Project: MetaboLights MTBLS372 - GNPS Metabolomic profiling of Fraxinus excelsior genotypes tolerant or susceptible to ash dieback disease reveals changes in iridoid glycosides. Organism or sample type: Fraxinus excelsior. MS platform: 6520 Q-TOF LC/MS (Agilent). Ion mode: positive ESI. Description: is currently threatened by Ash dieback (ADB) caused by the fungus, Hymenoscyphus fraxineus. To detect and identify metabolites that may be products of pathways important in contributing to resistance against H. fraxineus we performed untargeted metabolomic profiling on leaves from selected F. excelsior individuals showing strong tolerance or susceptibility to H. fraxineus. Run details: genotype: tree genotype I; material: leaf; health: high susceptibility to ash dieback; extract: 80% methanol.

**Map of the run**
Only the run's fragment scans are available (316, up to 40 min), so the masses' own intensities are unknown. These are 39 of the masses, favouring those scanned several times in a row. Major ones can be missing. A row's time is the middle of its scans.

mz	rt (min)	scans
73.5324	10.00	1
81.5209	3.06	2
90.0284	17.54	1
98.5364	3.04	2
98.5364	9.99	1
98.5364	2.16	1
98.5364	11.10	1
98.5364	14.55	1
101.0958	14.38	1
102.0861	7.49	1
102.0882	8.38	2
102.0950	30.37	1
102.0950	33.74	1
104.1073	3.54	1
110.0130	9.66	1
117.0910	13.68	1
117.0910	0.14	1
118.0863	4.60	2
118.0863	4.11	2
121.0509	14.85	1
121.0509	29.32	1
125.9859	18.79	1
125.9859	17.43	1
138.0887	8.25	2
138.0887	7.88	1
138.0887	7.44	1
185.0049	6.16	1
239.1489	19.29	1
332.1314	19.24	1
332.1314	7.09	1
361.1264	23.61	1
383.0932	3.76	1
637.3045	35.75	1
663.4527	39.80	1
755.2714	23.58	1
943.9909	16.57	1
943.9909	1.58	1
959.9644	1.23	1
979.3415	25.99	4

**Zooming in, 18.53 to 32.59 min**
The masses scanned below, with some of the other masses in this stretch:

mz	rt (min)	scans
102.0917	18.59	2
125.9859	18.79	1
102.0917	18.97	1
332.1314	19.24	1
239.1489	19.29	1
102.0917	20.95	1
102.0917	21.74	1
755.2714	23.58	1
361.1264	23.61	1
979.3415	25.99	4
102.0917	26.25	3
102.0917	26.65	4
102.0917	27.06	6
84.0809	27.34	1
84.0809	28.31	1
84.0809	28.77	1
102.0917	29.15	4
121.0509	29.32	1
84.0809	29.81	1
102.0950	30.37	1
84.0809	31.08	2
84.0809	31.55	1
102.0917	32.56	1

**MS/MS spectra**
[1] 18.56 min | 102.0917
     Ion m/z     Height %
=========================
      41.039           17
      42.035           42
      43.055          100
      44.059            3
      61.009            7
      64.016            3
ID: Tentative composition C5H12NO+.
Peaks: 43.055: C3H7+ (loss of C2H5NO); 42.035: C2H4N+ (loss of C3H8O); 41.039: C3H5+ (loss of C2H7NO)

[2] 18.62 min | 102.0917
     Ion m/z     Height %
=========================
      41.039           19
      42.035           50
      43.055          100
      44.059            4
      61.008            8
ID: Tentative composition C5H12NO+.
Peaks: 43.055: C3H7+ (loss of C2H5NO); 42.035: C2H4N+ (loss of C3H8O); 41.039: C3H5+ (loss of C2H7NO)

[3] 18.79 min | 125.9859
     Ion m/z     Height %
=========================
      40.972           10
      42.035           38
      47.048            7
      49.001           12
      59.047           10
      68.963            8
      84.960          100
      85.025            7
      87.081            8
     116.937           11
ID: Unknown.

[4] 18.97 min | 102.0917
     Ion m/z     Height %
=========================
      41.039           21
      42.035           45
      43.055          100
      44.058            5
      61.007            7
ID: Tentative composition C5H12NO+.
Peaks: 43.055: C3H7+ (loss of C2H5NO); 42.035: C2H4N+ (loss of C3H8O); 41.039: C3H5+ (loss of C2H7NO)

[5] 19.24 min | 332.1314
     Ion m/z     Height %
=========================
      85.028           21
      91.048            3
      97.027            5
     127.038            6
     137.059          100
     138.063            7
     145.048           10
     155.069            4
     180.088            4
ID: C14H22NO8+; most likely C14H18O8 as [M+NH4]+. No structure assigned.
Peaks: 145.048: C6H9O4+ (loss of C8H13NO4); 137.059: C8H9O2+ (loss of C6H13NO6); 127.038: C6H7O3+; 97.027: C5H5O2+; 85.028: C4H5O2+

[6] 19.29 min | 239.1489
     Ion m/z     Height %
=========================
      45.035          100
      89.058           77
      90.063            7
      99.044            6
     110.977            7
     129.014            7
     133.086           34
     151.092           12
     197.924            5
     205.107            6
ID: Tentative composition C10H23O6+. This ion alone may not settle the call.

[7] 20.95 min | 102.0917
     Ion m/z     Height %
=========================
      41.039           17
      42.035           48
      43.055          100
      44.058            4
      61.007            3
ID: Tentative composition C5H12NO+.
Peaks: 43.055: C3H7+ (loss of C2H5NO); 42.035: C2H4N+ (loss of C3H8O); 41.039: C3H5+ (loss of C2H7NO)

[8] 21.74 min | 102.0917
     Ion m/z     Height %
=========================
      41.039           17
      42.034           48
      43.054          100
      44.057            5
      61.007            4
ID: Tentative composition C5H12NO+.
Peaks: 43.054: C3H7+ (loss of C2H5NO); 42.034: C2H4N+ (loss of C3H8O); 41.039: C3H5+ (loss of C2H7NO)

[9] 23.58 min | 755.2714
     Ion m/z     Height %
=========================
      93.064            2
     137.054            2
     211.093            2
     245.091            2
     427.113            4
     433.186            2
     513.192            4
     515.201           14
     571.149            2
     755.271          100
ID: No annotation.

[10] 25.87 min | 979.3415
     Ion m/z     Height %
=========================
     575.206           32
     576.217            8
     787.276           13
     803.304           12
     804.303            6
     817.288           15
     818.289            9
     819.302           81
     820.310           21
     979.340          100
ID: Tentative composition C44H60NaO23+.
Peaks: 979.340: C44H60NaO23+ precursor; 818.289: C38H51NaO18+•; 803.304: C38H52NaO17+ (loss of C6H8O6)

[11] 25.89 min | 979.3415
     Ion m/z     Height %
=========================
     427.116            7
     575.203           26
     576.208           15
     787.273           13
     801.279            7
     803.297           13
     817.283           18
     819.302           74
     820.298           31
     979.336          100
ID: Tentative composition C44H60NaO23+.
Peaks: 979.336: C44H60NaO23+ precursor; 817.283: C38H50NaO18+ (loss of C6H10O5); 803.297: C36H51O20+ (loss of C8H9NaO3); 575.203: C18H39O20+

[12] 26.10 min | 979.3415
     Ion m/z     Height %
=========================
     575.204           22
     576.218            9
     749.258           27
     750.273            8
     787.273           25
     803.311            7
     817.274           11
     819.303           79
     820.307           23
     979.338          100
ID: Tentative composition C44H60NaO23+. This scan alone may not settle the call.

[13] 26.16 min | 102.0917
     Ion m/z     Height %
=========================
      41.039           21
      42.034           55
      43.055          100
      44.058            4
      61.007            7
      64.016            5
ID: Tentative composition C5H12NO+.
Peaks: 43.055: C3H7+ (loss of C2H5NO); 42.034: C2H4N+ (loss of C3H8O); 41.039: C3H5+ (loss of C2H7NO)

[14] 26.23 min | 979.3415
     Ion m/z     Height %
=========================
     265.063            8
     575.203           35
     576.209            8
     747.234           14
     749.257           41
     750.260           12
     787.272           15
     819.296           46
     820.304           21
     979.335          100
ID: Tentative composition C44H60NaO23+. This scan alone may not settle the call.
Peaks: 979.335: C44H60NaO23+ precursor; 820.304: C38H53NaO18+•; 819.296: C38H52NaO18+ (loss of C6H8O5); 787.272: C37H48NaO17+ (loss of C7H12O6); 575.203: C18H39O20+

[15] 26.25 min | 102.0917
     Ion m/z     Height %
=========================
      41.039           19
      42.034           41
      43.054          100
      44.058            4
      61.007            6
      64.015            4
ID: Tentative composition C5H12NO+.
Peaks: 43.054: C3H7+ (loss of C2H5NO); 42.034: C2H4N+ (loss of C3H8O); 41.039: C3H5+ (loss of C2H7NO)

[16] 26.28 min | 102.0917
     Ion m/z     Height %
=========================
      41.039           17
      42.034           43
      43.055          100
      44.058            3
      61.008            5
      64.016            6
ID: Tentative composition C5H12NO+.
Peaks: 43.055: C3H7+ (loss of C2H5NO); 42.034: C2H4N+ (loss of C3H8O); 41.039: C3H5+ (loss of C2H7NO)

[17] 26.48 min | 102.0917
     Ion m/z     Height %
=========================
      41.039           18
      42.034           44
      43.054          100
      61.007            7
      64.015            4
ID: Tentative composition C5H12NO+.
Peaks: 43.054: C3H7+ (loss of C2H5NO); 42.034: C2H4N+ (loss of C3H8O); 41.039: C3H5+ (loss of C2H7NO)

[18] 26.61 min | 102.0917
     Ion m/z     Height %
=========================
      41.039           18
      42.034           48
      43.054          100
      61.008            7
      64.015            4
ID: Tentative composition C5H12NO+.
Peaks: 43.054: C3H7+ (loss of C2H5NO); 42.034: C2H4N+ (loss of C3H8O); 41.039: C3H5+ (loss of C2H7NO)

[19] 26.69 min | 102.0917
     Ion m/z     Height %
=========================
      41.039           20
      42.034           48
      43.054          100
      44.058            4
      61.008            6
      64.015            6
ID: Tentative composition C5H12NO+.
Peaks: 43.054: C3H7+ (loss of C2H5NO); 42.034: C2H4N+ (loss of C3H8O); 41.039: C3H5+ (loss of C2H7NO)

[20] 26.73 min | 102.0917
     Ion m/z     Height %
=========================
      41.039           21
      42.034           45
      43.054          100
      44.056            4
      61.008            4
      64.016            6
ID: Tentative composition C5H12NO+.
Peaks: 43.054: C3H7+ (loss of C2H5NO); 42.034: C2H4N+ (loss of C3H8O); 41.039: C3H5+ (loss of C2H7NO)

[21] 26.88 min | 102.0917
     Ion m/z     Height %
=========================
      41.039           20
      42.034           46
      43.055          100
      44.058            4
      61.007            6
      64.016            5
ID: Tentative composition C5H12NO+.
Peaks: 43.055: C3H7+ (loss of C2H5NO); 42.034: C2H4N+ (loss of C3H8O); 41.039: C3H5+ (loss of C2H7NO)

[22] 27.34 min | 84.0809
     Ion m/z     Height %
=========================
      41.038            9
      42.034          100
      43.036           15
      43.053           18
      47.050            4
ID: C5H10N+; most likely C5H9N as [M+H]+. No structure assigned.
Peaks: 42.034: C2H4N+ (loss of C3H6); 41.038: C3H5+ (loss of C2H5N)
Structure candidates for C5H9N [M+H]+, most likely first: Isovaleronitrile, CC(C)CC#N (16%); something else (84%)

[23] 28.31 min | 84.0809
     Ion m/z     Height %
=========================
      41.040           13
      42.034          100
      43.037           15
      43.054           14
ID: C5H10N+; most likely C5H9N as [M+H]+. No structure assigned.
Peaks: 43.054: C3H7+ (loss of C2H3N); 42.034: C2H4N+ (loss of C3H6)
Structure candidates for C5H9N [M+H]+, most likely first: Isovaleronitrile, CC(C)CC#N (16%); something else (84%)

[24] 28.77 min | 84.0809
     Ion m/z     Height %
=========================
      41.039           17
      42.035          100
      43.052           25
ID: C5H10N+; most likely C5H9N as [M+H]+. No structure assigned. Likely class: Organonitrogen compounds.
Peaks: 42.035: C2H4N+ (loss of C3H6); 41.039: C3H5+ (loss of C2H5N)
Structure candidates for C5H9N [M+H]+, most likely first: Isovaleronitrile, CC(C)CC#N (16%); something else (84%)

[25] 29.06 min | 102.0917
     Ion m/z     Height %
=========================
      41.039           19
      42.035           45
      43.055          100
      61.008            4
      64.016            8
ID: Tentative composition C5H12NO+.
Peaks: 43.055: C3H7+ (loss of C2H5NO); 42.035: C2H4N+ (loss of C3H8O); 41.039: C3H5+ (loss of C2H7NO)

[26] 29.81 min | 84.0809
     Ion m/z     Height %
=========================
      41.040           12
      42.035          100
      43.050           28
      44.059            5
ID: Tentative composition C5H10N+. This ion alone may not settle the call.
Peaks: 42.035: C2H4N+ (loss of C3H6)

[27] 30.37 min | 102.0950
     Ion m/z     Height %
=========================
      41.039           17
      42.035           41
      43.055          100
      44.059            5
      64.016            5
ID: No confident match or formula.

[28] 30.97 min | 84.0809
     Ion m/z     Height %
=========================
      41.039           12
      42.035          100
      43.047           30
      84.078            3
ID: C5H10N+; most likely C5H9N as [M+H]+. No structure assigned.
Peaks: 42.035: C2H4N+ (loss of C3H6); 41.039: C3H5+ (loss of C2H5N)
Structure candidates for C5H9N [M+H]+, most likely first: Isovaleronitrile, CC(C)CC#N (15%); something else (85%)

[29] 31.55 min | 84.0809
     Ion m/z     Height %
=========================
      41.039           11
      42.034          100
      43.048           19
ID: C5H10N+; most likely C5H9N as [M+H]+. No structure assigned. Likely class: Organonitrogen compounds.
Peaks: 42.034: C2H4N+ (loss of C3H6); 41.039: C3H5+ (loss of C2H5N)
Structure candidates for C5H9N [M+H]+, most likely first: Isovaleronitrile, CC(C)CC#N (16%); something else (84%)

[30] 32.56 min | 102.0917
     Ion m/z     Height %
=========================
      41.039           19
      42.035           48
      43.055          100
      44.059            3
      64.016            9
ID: Tentative composition C5H12NO+.
Peaks: 43.055: C3H7+ (loss of C2H5NO); 42.035: C2H4N+ (loss of C3H8O); 41.039: C3H5+ (loss of C2H7NO)

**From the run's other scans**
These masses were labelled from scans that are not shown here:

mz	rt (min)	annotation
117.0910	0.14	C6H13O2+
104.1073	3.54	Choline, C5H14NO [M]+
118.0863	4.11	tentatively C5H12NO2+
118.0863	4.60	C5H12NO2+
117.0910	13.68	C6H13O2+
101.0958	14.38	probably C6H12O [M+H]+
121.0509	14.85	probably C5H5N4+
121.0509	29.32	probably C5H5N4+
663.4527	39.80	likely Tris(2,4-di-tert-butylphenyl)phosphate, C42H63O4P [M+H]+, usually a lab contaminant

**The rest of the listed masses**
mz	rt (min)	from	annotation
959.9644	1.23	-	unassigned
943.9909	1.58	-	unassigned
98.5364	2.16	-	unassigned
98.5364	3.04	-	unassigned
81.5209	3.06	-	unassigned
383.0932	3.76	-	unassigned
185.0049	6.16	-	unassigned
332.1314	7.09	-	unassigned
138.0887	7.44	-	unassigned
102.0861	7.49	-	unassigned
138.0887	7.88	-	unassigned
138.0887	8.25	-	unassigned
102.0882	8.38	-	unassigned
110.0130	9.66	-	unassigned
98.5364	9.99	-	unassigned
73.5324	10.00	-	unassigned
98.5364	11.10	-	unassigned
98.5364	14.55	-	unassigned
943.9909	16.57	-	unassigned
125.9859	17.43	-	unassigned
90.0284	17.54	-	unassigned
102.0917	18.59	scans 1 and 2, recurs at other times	tentatively C5H12NO+ (perhaps background, or a peak's tail)
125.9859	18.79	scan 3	unassigned
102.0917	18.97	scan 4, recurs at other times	tentatively C5H12NO+ (perhaps background, or a peak's tail)
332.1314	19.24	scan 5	probably C14H18O8 [M+NH4]+
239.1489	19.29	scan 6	tentatively C10H23O6+
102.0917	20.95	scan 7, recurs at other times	tentatively C5H12NO+ (perhaps background, or a peak's tail)
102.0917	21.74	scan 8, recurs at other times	tentatively C5H12NO+ (perhaps background, or a peak's tail)
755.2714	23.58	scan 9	unassigned
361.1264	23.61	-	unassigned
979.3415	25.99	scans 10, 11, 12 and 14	tentatively C44H60NaO23+
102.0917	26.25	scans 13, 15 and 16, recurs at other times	tentatively C5H12NO+ (perhaps background, or a peak's tail)
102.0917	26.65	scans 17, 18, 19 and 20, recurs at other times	tentatively C5H12NO+ (perhaps background, or a peak's tail)
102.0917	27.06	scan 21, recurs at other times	tentatively C5H12NO+ (perhaps background, or a peak's tail)
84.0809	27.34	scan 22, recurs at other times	probably C5H9N [M+H]+ (perhaps background, or a peak's tail)
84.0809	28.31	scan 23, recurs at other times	probably C5H9N [M+H]+ (perhaps background, or a peak's tail)
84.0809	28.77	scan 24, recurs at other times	probably C5H9N [M+H]+ (perhaps background, or a peak's tail)
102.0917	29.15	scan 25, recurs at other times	tentatively C5H12NO+ (perhaps background, or a peak's tail)
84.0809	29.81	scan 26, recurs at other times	tentatively C5H10N+ (perhaps background, or a peak's tail)
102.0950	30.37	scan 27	unassigned
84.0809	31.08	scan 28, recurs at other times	probably C5H9N [M+H]+ (perhaps background, or a peak's tail)
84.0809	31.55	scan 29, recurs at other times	probably C5H9N [M+H]+ (perhaps background, or a peak's tail)
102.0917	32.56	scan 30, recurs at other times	tentatively C5H12NO+ (perhaps background, or a peak's tail)
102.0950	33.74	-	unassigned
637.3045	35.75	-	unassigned